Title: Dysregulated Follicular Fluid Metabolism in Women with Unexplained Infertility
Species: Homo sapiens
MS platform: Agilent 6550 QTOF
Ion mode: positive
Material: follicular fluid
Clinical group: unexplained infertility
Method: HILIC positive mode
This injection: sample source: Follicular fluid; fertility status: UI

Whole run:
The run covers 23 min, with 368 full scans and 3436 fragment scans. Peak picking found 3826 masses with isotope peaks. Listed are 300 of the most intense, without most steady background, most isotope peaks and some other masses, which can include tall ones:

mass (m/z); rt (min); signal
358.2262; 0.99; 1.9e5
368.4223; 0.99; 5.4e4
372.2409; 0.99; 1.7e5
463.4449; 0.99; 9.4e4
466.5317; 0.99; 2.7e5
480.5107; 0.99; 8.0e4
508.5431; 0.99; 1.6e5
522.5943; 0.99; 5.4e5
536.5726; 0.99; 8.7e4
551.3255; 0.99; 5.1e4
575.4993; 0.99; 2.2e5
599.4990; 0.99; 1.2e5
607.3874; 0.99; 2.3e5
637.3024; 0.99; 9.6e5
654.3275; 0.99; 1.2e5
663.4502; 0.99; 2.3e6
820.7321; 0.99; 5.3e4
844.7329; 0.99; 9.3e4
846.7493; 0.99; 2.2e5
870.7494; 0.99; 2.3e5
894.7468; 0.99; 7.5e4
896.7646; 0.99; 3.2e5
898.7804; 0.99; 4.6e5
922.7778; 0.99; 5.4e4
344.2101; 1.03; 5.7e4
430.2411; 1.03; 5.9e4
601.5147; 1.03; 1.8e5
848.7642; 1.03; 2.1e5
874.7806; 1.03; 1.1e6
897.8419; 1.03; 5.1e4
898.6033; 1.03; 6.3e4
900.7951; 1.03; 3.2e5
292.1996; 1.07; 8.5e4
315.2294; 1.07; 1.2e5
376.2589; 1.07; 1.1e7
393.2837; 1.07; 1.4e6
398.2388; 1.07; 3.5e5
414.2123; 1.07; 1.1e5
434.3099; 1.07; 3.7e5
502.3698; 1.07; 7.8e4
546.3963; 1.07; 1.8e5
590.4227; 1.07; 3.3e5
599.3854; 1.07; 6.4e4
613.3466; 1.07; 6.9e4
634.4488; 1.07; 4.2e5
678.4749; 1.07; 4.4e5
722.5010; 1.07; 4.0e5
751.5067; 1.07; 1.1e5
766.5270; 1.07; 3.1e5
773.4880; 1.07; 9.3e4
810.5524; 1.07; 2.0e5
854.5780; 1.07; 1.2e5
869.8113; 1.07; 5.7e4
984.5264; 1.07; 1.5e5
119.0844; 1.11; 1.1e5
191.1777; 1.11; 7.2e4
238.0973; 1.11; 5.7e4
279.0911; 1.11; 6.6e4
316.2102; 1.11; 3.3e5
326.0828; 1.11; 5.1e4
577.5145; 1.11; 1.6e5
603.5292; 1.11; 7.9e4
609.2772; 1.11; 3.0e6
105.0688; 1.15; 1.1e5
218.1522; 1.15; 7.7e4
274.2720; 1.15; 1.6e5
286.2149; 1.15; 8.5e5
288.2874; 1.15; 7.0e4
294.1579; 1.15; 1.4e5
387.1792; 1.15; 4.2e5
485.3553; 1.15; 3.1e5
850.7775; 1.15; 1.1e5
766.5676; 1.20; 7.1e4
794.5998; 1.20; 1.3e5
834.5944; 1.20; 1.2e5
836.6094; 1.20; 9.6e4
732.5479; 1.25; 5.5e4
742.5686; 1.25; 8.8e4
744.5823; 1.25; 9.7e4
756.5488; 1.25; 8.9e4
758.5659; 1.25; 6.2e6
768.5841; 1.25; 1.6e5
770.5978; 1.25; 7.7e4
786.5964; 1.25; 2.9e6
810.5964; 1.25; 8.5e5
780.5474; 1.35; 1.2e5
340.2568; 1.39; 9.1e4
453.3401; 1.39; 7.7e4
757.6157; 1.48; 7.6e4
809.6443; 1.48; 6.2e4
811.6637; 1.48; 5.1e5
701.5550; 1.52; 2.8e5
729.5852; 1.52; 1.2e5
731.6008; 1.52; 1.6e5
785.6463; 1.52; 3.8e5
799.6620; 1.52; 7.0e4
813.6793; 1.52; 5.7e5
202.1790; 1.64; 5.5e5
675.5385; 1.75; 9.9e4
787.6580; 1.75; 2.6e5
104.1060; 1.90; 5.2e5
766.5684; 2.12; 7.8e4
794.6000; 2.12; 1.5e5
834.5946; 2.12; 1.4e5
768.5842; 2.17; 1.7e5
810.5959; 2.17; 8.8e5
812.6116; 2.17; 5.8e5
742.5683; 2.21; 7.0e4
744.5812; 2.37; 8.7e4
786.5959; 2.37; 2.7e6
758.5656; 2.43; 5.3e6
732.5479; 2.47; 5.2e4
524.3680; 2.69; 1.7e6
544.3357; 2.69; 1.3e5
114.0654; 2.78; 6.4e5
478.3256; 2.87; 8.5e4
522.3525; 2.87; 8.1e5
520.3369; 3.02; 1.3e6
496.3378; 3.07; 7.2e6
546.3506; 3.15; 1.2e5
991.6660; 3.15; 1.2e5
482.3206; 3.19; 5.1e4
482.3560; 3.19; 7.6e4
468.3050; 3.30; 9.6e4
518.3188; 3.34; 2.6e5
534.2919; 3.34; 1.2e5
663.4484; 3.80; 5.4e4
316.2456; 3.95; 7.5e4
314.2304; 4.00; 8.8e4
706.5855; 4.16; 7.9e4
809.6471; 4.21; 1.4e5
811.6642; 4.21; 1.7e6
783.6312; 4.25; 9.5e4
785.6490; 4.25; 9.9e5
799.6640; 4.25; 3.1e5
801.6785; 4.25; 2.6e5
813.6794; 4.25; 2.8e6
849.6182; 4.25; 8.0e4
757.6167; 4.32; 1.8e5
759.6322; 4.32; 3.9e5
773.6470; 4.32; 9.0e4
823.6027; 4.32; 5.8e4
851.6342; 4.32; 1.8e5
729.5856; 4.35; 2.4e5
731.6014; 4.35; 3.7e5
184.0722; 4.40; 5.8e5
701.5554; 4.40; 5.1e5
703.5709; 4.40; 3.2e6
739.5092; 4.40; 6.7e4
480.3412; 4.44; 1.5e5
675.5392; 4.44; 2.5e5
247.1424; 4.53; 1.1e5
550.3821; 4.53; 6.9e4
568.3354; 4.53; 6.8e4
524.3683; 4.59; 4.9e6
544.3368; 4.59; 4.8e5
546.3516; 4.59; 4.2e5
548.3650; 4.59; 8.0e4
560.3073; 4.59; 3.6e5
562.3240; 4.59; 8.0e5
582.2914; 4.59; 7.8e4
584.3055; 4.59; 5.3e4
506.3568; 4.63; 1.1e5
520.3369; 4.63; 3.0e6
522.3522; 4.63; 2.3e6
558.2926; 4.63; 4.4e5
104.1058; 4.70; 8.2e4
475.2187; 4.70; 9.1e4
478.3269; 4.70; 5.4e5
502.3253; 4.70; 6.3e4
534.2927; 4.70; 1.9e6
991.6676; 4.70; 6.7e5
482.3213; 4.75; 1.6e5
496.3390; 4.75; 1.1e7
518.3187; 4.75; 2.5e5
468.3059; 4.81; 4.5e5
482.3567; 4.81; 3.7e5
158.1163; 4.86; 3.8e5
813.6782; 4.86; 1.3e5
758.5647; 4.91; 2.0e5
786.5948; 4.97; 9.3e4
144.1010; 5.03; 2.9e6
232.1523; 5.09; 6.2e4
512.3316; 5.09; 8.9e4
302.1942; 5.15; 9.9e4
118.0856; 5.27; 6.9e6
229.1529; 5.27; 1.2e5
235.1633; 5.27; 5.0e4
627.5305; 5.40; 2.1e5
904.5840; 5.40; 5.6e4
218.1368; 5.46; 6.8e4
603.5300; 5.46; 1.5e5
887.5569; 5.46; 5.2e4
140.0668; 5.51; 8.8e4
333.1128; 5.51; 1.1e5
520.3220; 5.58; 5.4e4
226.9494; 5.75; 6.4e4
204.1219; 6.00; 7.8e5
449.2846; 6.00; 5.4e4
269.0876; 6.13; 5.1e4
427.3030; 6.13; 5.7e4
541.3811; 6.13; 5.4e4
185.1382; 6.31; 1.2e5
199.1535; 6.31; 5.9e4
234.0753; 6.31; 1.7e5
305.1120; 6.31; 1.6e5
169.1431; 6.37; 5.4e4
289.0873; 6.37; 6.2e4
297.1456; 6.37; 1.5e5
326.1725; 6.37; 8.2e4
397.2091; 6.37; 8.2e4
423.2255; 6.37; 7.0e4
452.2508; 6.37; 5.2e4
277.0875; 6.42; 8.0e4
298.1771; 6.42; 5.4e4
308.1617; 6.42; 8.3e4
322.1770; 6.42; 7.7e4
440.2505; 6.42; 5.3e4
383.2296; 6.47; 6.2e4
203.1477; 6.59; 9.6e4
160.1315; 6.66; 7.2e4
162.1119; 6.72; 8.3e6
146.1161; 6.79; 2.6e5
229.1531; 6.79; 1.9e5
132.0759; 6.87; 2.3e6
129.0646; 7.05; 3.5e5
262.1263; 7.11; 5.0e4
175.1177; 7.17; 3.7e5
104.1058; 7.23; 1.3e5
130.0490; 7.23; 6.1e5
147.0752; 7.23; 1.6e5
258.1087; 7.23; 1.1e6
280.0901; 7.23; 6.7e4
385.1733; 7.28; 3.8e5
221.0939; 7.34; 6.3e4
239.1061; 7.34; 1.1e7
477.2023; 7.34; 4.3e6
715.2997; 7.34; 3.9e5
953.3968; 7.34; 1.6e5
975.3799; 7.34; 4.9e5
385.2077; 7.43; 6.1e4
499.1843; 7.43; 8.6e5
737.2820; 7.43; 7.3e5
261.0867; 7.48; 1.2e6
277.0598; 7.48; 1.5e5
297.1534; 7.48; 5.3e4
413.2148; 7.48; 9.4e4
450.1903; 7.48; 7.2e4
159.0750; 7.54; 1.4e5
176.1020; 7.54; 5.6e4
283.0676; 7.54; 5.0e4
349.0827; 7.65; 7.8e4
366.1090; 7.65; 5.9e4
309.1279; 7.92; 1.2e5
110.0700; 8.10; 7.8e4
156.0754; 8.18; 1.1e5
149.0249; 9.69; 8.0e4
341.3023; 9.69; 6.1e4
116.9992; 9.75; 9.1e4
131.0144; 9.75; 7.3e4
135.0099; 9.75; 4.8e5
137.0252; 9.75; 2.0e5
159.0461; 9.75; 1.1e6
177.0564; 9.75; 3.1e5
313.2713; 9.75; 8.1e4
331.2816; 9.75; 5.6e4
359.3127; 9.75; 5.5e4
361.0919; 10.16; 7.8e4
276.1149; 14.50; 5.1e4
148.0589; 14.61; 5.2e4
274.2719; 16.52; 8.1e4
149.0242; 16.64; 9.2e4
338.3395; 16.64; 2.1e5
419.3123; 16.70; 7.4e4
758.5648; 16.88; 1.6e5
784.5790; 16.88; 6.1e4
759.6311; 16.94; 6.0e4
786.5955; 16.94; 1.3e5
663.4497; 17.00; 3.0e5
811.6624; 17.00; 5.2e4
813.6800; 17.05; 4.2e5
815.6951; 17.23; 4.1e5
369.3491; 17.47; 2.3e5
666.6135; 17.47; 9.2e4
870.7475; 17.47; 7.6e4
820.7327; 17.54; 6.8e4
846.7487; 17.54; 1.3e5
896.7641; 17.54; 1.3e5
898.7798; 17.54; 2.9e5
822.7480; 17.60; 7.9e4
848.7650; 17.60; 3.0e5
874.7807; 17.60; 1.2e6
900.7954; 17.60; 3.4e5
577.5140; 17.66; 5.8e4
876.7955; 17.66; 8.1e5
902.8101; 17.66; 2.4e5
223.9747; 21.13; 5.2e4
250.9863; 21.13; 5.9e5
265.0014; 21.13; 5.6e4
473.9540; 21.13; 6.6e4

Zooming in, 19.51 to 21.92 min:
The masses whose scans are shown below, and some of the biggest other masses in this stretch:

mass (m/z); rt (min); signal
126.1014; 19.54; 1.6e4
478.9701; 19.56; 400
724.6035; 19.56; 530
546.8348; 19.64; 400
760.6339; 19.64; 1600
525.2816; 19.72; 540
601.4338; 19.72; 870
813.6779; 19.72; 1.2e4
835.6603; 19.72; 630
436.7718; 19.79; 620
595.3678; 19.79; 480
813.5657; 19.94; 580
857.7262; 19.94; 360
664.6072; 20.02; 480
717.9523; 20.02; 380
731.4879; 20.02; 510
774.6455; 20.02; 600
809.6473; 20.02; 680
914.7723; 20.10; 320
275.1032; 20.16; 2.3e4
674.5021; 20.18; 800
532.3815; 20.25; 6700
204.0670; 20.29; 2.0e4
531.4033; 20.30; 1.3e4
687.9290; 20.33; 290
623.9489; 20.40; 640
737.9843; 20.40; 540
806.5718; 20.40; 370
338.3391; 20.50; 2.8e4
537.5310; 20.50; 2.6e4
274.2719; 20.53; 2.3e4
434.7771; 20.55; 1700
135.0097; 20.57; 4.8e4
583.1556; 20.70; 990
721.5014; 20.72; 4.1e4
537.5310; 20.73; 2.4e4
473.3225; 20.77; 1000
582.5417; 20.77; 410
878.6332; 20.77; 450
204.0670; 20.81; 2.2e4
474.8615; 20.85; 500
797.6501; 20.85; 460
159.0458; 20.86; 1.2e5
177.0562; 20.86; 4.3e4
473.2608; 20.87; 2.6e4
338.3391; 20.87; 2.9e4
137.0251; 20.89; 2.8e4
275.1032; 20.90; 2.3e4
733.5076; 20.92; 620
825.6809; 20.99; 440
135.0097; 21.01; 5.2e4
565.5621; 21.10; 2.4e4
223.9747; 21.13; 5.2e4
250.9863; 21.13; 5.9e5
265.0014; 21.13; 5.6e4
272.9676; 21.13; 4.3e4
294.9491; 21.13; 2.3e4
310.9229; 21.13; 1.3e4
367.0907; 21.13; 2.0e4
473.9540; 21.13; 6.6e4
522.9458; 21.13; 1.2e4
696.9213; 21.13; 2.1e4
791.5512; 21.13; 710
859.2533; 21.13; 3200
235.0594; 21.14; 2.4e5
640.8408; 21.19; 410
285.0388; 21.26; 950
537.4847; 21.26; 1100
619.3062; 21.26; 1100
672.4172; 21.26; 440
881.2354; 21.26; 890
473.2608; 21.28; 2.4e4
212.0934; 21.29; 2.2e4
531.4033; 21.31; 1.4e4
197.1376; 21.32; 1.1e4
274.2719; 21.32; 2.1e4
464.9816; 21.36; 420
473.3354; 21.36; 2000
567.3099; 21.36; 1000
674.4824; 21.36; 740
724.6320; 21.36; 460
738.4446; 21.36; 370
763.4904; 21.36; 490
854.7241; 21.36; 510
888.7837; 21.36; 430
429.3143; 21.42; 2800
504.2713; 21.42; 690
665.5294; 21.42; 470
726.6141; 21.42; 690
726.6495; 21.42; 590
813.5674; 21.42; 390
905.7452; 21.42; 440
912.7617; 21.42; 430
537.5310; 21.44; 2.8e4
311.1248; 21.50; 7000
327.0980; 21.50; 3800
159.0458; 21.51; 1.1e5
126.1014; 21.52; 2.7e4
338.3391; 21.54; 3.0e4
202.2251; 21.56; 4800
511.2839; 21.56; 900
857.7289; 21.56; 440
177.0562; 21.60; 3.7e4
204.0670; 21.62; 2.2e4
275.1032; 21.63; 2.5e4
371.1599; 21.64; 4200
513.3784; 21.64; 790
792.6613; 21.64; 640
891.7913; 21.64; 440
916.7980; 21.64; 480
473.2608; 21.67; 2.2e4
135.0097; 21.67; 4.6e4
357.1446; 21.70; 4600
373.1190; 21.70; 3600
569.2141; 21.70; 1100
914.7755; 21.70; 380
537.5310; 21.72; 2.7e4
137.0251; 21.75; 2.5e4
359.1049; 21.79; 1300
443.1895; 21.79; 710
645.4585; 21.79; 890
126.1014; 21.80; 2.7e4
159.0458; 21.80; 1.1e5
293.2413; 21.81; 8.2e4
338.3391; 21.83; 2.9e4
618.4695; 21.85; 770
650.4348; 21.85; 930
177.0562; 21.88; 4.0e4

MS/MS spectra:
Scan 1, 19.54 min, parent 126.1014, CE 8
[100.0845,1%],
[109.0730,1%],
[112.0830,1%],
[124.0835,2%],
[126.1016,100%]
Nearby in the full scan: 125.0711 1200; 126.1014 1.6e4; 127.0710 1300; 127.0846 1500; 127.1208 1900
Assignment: Tentative composition C6H12N3+.

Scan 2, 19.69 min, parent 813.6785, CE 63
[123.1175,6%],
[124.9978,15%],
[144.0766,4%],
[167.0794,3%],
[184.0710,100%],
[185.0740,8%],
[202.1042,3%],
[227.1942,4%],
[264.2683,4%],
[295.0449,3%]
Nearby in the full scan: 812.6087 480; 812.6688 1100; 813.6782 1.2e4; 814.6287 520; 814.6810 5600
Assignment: Tentatively the lipid SM 42:2;O2 (C47H93N2O6P, [M+H]+). This spectrum alone may not be enough to confirm it.
Assigned peaks: m/z 184.0710 C5H15NO4P+

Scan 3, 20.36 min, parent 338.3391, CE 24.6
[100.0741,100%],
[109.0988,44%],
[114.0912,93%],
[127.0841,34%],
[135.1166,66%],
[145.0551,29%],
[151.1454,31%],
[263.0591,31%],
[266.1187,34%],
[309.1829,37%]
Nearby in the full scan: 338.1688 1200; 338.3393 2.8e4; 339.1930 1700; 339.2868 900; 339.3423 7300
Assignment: The ion is C22H44NO+. A better scan would help confirm this. Some main peaks are unassigned, so the spectrum may be mixed.

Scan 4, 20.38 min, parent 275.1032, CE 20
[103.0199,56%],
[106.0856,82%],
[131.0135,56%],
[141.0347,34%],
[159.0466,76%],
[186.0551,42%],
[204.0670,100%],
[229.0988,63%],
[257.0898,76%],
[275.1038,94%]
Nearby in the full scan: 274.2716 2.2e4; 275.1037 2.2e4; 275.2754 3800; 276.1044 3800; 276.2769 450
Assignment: Fragments with one fitting formula: 106.0856 C4H12NO2+.

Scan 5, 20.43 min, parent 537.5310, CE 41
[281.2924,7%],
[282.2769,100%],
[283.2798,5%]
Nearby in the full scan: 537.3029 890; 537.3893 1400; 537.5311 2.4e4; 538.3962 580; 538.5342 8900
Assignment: Tentatively N-[2-(hexadecanoylamino)ethyl]hexadecanamide, CCCCCCCCCCCCCCCC(=O)NCCNC(=O)CCCCCCCCCCCCCCC or a related isomer (C34H68N2O2, [M+H]+). Class: Fatty Acyls.
Assigned peaks: m/z 281.2924 C18H37N2+; m/z 282.2769 C18H36NO+

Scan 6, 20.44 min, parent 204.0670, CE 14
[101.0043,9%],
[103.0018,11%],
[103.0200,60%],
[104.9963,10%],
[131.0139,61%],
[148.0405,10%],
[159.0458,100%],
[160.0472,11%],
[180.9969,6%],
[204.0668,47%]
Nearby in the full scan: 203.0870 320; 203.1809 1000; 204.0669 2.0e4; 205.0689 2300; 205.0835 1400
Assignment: Losses from the precursor: CH3NO to 159.0458.

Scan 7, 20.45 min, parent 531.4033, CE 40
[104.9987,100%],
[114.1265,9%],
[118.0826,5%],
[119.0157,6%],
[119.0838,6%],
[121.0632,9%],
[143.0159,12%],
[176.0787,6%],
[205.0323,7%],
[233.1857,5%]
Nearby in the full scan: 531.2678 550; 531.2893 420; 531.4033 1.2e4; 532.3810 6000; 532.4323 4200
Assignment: Tentative composition C30H59O5S+. Class: Carboxylic acids and derivatives.
Structure candidates for C30H58O5S [M+H]+, most likely first: 38% Didodecyl 3,3'-sulphinylbispropionate, CCCCCCCCCCCCOC(=O)CC[S+]([O-])CCC(=O)OCCCCCCCCCCCC; 62% other
Assigned peaks: m/z 104.9987 C3H5O2S+; m/z 119.0157 C4H7O2S+; m/z 119.0838 C9H11+; m/z 121.0632 C8H9O+

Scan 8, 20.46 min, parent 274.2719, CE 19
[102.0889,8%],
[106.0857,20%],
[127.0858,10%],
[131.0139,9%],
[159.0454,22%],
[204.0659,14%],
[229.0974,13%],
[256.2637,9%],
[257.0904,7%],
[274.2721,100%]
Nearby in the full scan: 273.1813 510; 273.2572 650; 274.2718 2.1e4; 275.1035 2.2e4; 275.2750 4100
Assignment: C16H36NO2+; most likely C16H35NO2 as [M+H]+. No structure assigned.

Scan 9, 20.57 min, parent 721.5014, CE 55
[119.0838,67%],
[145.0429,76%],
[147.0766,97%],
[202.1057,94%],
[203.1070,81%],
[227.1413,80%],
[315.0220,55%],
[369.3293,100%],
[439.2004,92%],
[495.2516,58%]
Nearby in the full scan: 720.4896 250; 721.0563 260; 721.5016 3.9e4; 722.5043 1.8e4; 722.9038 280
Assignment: Fragments with one fitting formula: 119.0838 C9H11+.

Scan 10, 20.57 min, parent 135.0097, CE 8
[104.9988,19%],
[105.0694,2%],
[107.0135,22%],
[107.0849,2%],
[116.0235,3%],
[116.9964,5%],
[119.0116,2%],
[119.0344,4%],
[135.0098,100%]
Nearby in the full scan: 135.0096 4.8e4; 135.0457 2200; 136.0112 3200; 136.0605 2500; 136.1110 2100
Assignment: Losses from the precursor: CH2O to 104.9988.

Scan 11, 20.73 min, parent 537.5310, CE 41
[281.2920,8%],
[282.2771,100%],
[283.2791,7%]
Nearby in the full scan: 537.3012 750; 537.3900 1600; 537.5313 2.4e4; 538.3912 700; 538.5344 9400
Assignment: Tentatively N-[2-(hexadecanoylamino)ethyl]hexadecanamide, CCCCCCCCCCCCCCCC(=O)NCCNC(=O)CCCCCCCCCCCCCCC or a related isomer (C34H68N2O2, [M+H]+).
Assigned peaks: m/z 281.2920 C18H37N2+; m/z 282.2771 C18H36NO+

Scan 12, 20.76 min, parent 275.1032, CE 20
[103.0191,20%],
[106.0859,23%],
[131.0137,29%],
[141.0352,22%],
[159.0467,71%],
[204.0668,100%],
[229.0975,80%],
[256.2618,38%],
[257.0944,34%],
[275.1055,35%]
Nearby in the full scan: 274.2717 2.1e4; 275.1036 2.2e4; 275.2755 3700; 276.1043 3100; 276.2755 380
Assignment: Losses from the precursor: CH2O2 to 229.0975.

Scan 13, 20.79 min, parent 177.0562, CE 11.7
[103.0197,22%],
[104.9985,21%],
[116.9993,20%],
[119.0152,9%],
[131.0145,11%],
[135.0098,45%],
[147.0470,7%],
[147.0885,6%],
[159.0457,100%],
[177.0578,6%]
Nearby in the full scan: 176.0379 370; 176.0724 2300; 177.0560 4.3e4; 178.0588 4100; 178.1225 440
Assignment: Reads as aluminium adduct ion (AlC5H12NO4+).

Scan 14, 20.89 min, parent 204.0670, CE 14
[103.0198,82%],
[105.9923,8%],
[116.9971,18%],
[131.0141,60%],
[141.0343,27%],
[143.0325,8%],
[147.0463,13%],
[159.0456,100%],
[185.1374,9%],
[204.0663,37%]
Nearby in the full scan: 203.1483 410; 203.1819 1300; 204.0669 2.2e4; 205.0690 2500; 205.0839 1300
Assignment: Losses from the precursor: CH3NO to 159.0456.

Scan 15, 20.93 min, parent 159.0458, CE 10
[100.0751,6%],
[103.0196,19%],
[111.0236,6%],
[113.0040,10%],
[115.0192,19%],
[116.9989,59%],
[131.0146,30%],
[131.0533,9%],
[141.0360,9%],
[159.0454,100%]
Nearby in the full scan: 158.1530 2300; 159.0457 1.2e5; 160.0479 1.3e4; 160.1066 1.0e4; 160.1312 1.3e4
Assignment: Losses from the precursor: H2O to 141.0360, C2H4 to 131.0146, C3H6 to 116.9989, C2H6O to 113.0040.

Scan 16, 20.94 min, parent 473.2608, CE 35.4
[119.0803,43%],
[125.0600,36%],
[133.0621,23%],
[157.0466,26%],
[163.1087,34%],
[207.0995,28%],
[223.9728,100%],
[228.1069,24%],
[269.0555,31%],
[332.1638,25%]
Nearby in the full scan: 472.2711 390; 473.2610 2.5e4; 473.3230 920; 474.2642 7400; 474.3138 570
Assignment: Fragments with one fitting formula: 119.0803 C4H11N2O2+.

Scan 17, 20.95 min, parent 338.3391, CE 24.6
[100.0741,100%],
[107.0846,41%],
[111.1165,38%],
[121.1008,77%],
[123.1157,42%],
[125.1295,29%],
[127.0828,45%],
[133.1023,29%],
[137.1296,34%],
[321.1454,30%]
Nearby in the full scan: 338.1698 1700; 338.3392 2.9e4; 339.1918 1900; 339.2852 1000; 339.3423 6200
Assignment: Tentative composition C22H44NO+. Some main peaks are unassigned, so the spectrum may be mixed.

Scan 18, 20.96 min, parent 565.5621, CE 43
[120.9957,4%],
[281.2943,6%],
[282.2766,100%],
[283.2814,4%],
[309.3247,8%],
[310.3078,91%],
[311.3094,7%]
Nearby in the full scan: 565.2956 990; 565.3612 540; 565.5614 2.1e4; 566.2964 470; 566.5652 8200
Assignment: Likely N-[2-(hexadecanoylamino)ethyl]octadecanamide, CCCCCCCCCCCCCCCCCC(=O)NCCNC(=O)CCCCCCCCCCCCCCC or a close isomer (C36H72N2O2, [M+H]+).
Assigned peaks: m/z 282.2766 C18H36NO+; m/z 310.3078 C20H40NO+

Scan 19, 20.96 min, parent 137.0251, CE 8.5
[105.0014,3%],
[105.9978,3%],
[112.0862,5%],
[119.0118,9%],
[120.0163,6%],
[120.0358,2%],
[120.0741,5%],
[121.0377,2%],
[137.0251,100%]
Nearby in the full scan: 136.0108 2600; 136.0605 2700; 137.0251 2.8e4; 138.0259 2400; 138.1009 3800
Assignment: Tentative composition C4H9O3S+. A better scan would help confirm this.

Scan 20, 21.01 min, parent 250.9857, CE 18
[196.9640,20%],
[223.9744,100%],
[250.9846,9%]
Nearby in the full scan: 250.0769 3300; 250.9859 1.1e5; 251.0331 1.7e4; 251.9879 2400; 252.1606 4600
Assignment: Reads as inorganic or metal-containing ion.

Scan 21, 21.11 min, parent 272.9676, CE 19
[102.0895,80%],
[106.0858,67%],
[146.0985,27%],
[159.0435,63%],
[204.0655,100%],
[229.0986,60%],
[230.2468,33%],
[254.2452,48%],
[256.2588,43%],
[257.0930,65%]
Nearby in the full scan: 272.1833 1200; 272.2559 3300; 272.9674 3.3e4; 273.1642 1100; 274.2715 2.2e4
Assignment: Unknown.

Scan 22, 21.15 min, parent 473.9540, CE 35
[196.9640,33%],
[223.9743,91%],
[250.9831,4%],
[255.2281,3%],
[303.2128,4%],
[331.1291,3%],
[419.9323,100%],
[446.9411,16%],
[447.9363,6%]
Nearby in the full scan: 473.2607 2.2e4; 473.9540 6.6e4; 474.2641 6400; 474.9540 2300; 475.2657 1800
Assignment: Reads as inorganic or metal-containing ion.

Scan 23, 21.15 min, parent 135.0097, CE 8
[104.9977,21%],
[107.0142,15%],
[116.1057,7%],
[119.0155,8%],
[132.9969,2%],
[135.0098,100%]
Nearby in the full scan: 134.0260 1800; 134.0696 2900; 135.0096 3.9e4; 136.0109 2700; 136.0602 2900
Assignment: Losses from the precursor: CO to 107.0142.

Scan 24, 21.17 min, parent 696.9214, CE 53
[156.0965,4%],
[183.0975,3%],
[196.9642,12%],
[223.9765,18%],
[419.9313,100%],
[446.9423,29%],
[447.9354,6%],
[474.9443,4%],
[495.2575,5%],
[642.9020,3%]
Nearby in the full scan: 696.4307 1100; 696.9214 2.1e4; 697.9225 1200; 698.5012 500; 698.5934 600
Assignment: Reads as inorganic or metal-containing ion.

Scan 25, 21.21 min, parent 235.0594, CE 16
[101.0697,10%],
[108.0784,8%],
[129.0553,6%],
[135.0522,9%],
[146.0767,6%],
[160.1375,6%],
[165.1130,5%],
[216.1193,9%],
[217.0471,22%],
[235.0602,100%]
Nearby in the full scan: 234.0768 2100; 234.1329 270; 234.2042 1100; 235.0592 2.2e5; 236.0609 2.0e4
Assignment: Fragments with one fitting formula: 101.0697 C4H9N2O+.

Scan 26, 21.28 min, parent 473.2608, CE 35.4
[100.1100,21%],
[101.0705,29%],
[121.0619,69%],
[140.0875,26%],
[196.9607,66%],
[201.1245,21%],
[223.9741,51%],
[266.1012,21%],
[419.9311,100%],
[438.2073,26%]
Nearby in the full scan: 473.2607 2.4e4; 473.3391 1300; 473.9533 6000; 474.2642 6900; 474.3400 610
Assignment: Fragments with one fitting formula: 101.0705 C4H9N2O+.

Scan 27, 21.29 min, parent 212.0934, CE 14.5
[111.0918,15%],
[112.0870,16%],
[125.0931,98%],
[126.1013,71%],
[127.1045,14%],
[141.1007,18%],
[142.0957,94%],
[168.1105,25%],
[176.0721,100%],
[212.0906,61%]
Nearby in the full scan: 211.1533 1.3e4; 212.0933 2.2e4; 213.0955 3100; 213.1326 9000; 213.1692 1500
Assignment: Losses from the precursor: 2 H2O to 176.0721. Fragments with one fitting formula: 126.1013 C6H12N3+.

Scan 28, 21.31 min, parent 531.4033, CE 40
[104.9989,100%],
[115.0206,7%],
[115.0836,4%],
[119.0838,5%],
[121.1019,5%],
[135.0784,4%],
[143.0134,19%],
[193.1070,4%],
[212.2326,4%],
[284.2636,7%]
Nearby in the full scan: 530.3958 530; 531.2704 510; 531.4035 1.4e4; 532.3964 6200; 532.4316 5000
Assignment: Tentative composition C30H59O5S+.
Structure candidates for C30H58O5S [M+H]+, most likely first: 38% Didodecyl 3,3'-sulphinylbispropionate, CCCCCCCCCCCCOC(=O)CC[S+]([O-])CCC(=O)OCCCCCCCCCCCC; 62% other
Assigned peaks: m/z 104.9989 C3H5O2S+; m/z 115.0206 C5H7OS+; m/z 119.0838 C9H11+

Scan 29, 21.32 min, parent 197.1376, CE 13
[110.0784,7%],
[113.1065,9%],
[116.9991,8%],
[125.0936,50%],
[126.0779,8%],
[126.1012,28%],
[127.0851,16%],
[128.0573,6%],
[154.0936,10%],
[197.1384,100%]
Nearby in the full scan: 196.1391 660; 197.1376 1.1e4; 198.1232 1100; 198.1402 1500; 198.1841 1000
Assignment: Tentative formulas, best first: C9H17N4O+, score 0.46. Fragments with one fitting formula: 127.0851 C6H11N2O+, 126.1012 C6H12N3+, 113.1065 C6H13N2+.

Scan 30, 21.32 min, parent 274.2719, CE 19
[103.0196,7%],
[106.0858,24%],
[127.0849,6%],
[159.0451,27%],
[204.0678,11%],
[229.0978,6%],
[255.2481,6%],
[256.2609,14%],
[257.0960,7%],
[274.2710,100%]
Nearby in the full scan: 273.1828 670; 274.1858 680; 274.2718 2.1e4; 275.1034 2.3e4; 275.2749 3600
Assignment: C16H36NO2+; most likely C16H35NO2 as [M+H]+. No structure assigned.

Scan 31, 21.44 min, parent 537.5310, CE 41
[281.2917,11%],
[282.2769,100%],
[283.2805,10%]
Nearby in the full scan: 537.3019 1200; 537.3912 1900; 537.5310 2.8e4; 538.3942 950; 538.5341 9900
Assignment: Tentatively N-[2-(hexadecanoylamino)ethyl]hexadecanamide, CCCCCCCCCCCCCCCC(=O)NCCNC(=O)CCCCCCCCCCCCCCC or a related isomer (C34H68N2O2, [M+H]+).
Assigned peaks: m/z 281.2917 C18H37N2+; m/z 282.2769 C18H36NO+

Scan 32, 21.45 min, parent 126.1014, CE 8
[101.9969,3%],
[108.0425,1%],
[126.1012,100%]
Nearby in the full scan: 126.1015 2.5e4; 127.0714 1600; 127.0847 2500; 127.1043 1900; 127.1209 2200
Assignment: The ion is C6H12N3+. A better scan would help confirm this.

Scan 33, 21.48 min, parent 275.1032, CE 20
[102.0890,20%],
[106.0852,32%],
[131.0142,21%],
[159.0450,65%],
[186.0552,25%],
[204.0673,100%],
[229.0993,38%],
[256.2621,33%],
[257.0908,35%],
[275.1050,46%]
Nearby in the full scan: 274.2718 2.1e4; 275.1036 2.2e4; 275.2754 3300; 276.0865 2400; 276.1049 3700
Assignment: Fragments with one fitting formula: 106.0852 C4H12NO2+.

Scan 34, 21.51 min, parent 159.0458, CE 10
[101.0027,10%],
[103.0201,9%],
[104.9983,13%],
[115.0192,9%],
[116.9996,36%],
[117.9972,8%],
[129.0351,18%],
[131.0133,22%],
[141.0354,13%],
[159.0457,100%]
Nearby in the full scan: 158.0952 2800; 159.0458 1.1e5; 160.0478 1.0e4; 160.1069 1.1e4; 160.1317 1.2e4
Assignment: Losses from the precursor: H2O to 141.0354, C2H4 to 131.0133, CH2O to 129.0351, C3H6 to 116.9996.

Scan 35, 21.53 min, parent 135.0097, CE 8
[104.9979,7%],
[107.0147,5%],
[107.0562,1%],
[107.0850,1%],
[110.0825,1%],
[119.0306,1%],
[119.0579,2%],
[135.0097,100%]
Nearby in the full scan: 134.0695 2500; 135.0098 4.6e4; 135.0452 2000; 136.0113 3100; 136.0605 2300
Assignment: Losses from the precursor: CO to 107.0147.

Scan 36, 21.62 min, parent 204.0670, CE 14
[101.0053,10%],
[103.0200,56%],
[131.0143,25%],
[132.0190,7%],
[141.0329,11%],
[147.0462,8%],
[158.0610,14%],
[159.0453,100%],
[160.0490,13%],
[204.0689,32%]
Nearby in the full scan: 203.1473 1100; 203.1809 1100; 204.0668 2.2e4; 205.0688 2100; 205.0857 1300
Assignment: Tentative formulas, best first: C8H14NO3S+, score 0.91. Assuming C8H14NO3S+: fragments: 159.0453 C7H11O2S+, 158.0610 C7H12NOS+, 147.0462 C6H11O2S+, 131.0143 C5H7O2S+, 103.0200 C4H7OS+, 101.0053 C4H5OS+. Losses from the precursor: CH3NO to 159.0453, CH2O2 to 158.0610.

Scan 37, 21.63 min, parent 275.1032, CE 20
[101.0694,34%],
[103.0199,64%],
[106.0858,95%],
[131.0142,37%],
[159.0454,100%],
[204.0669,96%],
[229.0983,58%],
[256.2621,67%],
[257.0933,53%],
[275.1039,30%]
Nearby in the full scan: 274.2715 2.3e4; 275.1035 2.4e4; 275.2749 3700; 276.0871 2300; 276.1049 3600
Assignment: Tentative formulas, best first: C11H19N2O4S+, score 0.59. If right, neutral C11H18N2O4S, [M+H]+. Assuming C11H19N2O4S+: fragments: 257.0933 C11H17N2O3S+, 229.0983 C10H17N2O2S+, 204.0669 C8H14NO3S+, 159.0454 C7H11O2S+, 131.0142 C5H7O2S+, 106.0858 C4H12NO2+, 103.0199 C4H7OS+, 101.0694 C4H9N2O+. Losses from the precursor: H2O to 257.0933, CH2O2 to 229.0983.

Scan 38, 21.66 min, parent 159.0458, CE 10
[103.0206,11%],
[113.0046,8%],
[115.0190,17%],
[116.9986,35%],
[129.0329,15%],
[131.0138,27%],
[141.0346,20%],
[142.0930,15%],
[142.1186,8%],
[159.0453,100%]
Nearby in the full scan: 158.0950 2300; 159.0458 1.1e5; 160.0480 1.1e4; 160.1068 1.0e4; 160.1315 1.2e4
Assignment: Losses from the precursor: H2O to 141.0346, C2H4 to 131.0138, C3H6 to 116.9986, C2H6O to 113.0046.

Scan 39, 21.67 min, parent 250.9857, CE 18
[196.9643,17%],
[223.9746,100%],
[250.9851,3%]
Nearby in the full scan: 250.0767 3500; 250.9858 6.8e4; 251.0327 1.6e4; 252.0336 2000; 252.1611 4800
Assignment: Reads as inorganic or metal-containing ion. A better scan would help confirm this.

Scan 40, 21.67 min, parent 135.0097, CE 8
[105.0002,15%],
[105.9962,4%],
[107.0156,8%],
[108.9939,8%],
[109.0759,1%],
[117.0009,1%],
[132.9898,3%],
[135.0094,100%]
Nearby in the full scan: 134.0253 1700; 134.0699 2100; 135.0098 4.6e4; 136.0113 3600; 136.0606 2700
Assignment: Losses from the precursor: CO to 107.0156, CH2O to 105.0002.

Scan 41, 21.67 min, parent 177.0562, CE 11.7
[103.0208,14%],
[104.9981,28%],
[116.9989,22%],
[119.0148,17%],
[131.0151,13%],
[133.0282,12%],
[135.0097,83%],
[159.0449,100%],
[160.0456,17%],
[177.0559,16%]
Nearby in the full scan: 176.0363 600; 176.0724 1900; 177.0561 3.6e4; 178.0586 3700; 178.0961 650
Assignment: Reads as aluminium adduct ion (AlC5H12NO4+).

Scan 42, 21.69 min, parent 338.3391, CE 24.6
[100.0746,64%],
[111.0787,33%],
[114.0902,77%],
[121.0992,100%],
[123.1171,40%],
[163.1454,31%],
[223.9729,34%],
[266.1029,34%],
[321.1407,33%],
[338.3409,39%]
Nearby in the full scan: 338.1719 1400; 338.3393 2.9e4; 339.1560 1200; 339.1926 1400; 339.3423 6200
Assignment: The ion is C22H44NO+. A better scan would help confirm this.

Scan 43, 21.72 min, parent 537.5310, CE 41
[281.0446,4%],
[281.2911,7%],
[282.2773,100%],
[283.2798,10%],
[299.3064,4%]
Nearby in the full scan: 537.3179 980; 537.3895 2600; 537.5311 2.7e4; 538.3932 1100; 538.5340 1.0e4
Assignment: Tentatively N-[2-(hexadecanoylamino)ethyl]hexadecanamide, CCCCCCCCCCCCCCCC(=O)NCCNC(=O)CCCCCCCCCCCCCCC or a related isomer (C34H68N2O2, [M+H]+). Class: Fatty Acyls.
Assigned peaks: m/z 282.2773 C18H36NO+

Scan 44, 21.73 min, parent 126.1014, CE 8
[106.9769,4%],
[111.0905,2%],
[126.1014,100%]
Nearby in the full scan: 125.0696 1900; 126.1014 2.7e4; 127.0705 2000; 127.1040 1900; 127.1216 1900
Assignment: Tentative composition C6H12N3+.

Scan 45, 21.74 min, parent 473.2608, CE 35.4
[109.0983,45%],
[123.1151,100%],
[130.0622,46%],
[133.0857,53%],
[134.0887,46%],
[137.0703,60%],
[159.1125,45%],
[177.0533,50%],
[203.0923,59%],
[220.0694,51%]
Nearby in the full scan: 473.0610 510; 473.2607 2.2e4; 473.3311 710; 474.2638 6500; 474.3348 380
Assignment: Fragments with one fitting formula: 123.1151 C9H15+.

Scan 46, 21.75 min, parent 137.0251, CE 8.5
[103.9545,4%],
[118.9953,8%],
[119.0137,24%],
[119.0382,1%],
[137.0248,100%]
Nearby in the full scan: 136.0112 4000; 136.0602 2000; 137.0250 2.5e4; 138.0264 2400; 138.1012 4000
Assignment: Tentative composition C4H9O3S+. A better scan would help confirm this.

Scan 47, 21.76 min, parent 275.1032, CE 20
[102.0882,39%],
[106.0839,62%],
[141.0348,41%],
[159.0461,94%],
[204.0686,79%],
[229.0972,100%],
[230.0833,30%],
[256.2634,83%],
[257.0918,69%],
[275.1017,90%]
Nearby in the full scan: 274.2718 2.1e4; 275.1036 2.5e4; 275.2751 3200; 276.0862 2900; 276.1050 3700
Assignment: Losses from the precursor: H2O to 257.0918, CH2O2 to 229.0972.

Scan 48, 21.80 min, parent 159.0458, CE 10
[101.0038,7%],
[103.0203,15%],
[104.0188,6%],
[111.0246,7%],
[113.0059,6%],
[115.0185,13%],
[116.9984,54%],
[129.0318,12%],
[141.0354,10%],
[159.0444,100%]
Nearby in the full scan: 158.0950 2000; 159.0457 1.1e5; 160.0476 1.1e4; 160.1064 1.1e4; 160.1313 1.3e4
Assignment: Losses from the precursor: H2O to 141.0354, C3H6 to 116.9984.

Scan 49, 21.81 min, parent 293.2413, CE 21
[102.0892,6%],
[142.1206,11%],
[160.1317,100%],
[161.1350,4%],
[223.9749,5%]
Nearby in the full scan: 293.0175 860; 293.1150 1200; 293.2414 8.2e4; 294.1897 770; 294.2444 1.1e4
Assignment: [M+H]+ of C14H32N2O4; best candidate, uncertain: Edetol, CC(O)CN(CCN(CC(C)O)CC(C)O)CC(C)O. This spectrum alone may not be enough to confirm it.
Structure candidates for C14H32N2O4 [M+H]+, most likely first: 56% Edetol, CC(O)CN(CCN(CC(C)O)CC(C)O)CC(C)O; 44% other
Assigned peaks: m/z 142.1206 C8H16NO+; m/z 160.1317 C8H18NO2+

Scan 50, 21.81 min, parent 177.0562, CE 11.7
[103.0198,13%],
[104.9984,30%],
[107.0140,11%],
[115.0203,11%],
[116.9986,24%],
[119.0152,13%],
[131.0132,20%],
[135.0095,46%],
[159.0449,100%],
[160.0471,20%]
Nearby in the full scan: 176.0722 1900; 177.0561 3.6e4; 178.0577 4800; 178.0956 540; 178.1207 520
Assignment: Reads as aluminium adduct ion (AlC5H12NO4+).

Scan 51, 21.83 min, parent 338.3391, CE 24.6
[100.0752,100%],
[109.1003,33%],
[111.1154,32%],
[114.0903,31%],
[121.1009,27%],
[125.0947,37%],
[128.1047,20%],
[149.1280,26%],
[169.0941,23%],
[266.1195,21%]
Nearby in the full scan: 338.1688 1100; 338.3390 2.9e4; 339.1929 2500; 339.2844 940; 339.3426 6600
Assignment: The ion is C22H44NO+.
Assigned peaks: m/z 100.0752 C5H10NO+; m/z 109.1003 C8H13+; m/z 111.1154 C8H15+; m/z 114.0903 C6H12NO+; m/z 121.1009 C9H13+; m/z 125.0947 C8H13O+

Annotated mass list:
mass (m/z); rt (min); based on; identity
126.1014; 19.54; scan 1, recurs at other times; tentatively C6H12N3+ (perhaps background, or a peak's tail)
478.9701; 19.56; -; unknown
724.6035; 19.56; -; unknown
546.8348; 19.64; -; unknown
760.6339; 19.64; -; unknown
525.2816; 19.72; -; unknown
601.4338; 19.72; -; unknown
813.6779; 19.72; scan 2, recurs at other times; tentatively SM 42:2;O2, C47H93N2O6P [M+H]+ (perhaps background, or a peak's tail)
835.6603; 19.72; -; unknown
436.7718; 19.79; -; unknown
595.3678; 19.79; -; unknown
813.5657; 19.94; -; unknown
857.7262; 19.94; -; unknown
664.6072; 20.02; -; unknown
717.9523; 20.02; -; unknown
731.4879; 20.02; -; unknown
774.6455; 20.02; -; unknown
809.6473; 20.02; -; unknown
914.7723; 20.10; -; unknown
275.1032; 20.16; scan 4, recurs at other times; unknown (perhaps background, or a peak's tail)
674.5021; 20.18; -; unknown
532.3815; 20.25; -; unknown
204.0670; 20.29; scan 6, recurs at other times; unknown (perhaps background, or a peak's tail)
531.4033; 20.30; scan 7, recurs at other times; tentatively C30H59O5S+ (perhaps background, or a peak's tail)
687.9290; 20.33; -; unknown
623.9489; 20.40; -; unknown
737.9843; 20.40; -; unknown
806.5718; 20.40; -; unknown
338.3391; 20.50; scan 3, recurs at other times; probably C22H44NO+ (the spectrum may be mixed) (perhaps background, or a peak's tail)
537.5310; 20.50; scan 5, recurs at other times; tentatively N-[2-(hexadecanoylamino)ethyl]hexadecanamide or an isomer, C34H68N2O2 [M+H]+, usually a lab contaminant (perhaps background, or a peak's tail)
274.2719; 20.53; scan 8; probably C16H35NO2 [M+H]+
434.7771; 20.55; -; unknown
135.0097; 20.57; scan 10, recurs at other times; unknown (perhaps background, or a peak's tail)
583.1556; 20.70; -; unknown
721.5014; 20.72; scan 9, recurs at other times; unknown (perhaps background, or a peak's tail)
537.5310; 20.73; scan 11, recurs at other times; tentatively N-[2-(hexadecanoylamino)ethyl]hexadecanamide or an isomer, C34H68N2O2 [M+H]+, usually a lab contaminant (perhaps background, or a peak's tail)
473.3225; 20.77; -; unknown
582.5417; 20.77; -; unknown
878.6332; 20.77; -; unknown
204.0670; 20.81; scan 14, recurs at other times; unknown (perhaps background, or a peak's tail)
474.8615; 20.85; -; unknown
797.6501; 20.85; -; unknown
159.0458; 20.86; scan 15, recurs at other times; unknown (perhaps background, or a peak's tail)
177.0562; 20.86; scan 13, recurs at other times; probably an aluminium adduct ion (perhaps background, or a peak's tail)
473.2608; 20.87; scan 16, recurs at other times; unknown (perhaps background, or a peak's tail)
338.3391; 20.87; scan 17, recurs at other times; tentatively C22H44NO+ (the spectrum may be mixed) (perhaps background, or a peak's tail)
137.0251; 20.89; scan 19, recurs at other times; tentatively C4H9O3S+ (perhaps background, or a peak's tail)
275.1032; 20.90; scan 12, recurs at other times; unknown (perhaps background, or a peak's tail)
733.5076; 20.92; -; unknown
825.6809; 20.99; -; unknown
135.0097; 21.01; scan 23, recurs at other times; unknown (perhaps background, or a peak's tail)
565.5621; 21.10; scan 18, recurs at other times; likely N-[2-(hexadecanoylamino)ethyl]octadecanamide or an isomer, C36H72N2O2 [M+H]+, usually a lab contaminant (perhaps background, or a peak's tail)
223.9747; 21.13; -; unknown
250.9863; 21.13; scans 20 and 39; probably an inorganic or metal-containing ion
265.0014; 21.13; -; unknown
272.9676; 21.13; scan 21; unknown
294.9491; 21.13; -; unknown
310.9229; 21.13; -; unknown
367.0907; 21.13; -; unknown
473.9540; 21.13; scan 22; probably an inorganic or metal-containing ion
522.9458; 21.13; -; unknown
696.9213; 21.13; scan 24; probably an inorganic or metal-containing ion
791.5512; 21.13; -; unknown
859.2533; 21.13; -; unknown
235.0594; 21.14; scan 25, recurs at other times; unknown (perhaps background, or a peak's tail)
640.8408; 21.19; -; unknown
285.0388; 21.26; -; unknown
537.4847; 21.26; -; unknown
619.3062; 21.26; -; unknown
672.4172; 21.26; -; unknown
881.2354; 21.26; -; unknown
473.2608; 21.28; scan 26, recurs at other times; unknown (perhaps background, or a peak's tail)
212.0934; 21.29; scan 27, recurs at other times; unknown (perhaps background, or a peak's tail)
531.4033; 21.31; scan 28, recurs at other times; tentatively C30H59O5S+ (perhaps background, or a peak's tail)
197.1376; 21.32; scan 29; unknown
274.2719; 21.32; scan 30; probably C16H35NO2 [M+H]+
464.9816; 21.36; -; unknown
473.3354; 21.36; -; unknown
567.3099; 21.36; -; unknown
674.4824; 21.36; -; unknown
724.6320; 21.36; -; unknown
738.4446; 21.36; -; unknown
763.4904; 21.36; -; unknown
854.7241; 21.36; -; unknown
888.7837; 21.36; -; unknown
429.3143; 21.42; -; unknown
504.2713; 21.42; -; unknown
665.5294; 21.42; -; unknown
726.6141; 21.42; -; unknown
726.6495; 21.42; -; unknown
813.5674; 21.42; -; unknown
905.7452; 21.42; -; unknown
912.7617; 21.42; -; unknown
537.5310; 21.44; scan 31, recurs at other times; tentatively N-[2-(hexadecanoylamino)ethyl]hexadecanamide or an isomer, C34H68N2O2 [M+H]+, usually a lab contaminant (perhaps background, or a peak's tail)
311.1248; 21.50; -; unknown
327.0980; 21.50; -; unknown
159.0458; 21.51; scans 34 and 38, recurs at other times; unknown (perhaps background, or a peak's tail)
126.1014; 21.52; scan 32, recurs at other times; probably C6H12N3+ (perhaps background, or a peak's tail)
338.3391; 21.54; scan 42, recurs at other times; probably C22H44NO+ (perhaps background, or a peak's tail)
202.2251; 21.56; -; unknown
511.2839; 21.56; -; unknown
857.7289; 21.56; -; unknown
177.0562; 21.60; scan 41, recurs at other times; probably an aluminium adduct ion (perhaps background, or a peak's tail)
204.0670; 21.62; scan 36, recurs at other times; unknown (perhaps background, or a peak's tail)
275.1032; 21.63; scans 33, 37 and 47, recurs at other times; unknown (perhaps background, or a peak's tail)
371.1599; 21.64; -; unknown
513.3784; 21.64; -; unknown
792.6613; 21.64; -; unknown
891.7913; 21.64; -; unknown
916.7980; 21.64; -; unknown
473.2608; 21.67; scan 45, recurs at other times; unknown (perhaps background, or a peak's tail)
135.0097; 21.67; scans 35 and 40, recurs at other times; unknown (perhaps background, or a peak's tail)
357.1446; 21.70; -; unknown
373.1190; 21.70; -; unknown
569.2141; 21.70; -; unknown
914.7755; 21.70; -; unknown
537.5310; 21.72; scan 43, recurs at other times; tentatively N-[2-(hexadecanoylamino)ethyl]hexadecanamide or an isomer, C34H68N2O2 [M+H]+, usually a lab contaminant (perhaps background, or a peak's tail)
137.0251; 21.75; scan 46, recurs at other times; tentatively C4H9O3S+ (perhaps background, or a peak's tail)
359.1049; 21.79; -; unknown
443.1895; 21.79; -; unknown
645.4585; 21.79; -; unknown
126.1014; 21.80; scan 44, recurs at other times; tentatively C6H12N3+ (perhaps background, or a peak's tail)
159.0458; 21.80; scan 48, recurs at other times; unknown (perhaps background, or a peak's tail)
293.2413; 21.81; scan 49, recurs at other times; tentatively Edetol, C14H32N2O4 [M+H]+, usually a lab contaminant (perhaps background, or a peak's tail)
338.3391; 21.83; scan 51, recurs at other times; C22H44NO+ (perhaps background, or a peak's tail)
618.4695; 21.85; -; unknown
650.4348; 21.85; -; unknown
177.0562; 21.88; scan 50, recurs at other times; probably an aluminium adduct ion (perhaps background, or a peak's tail)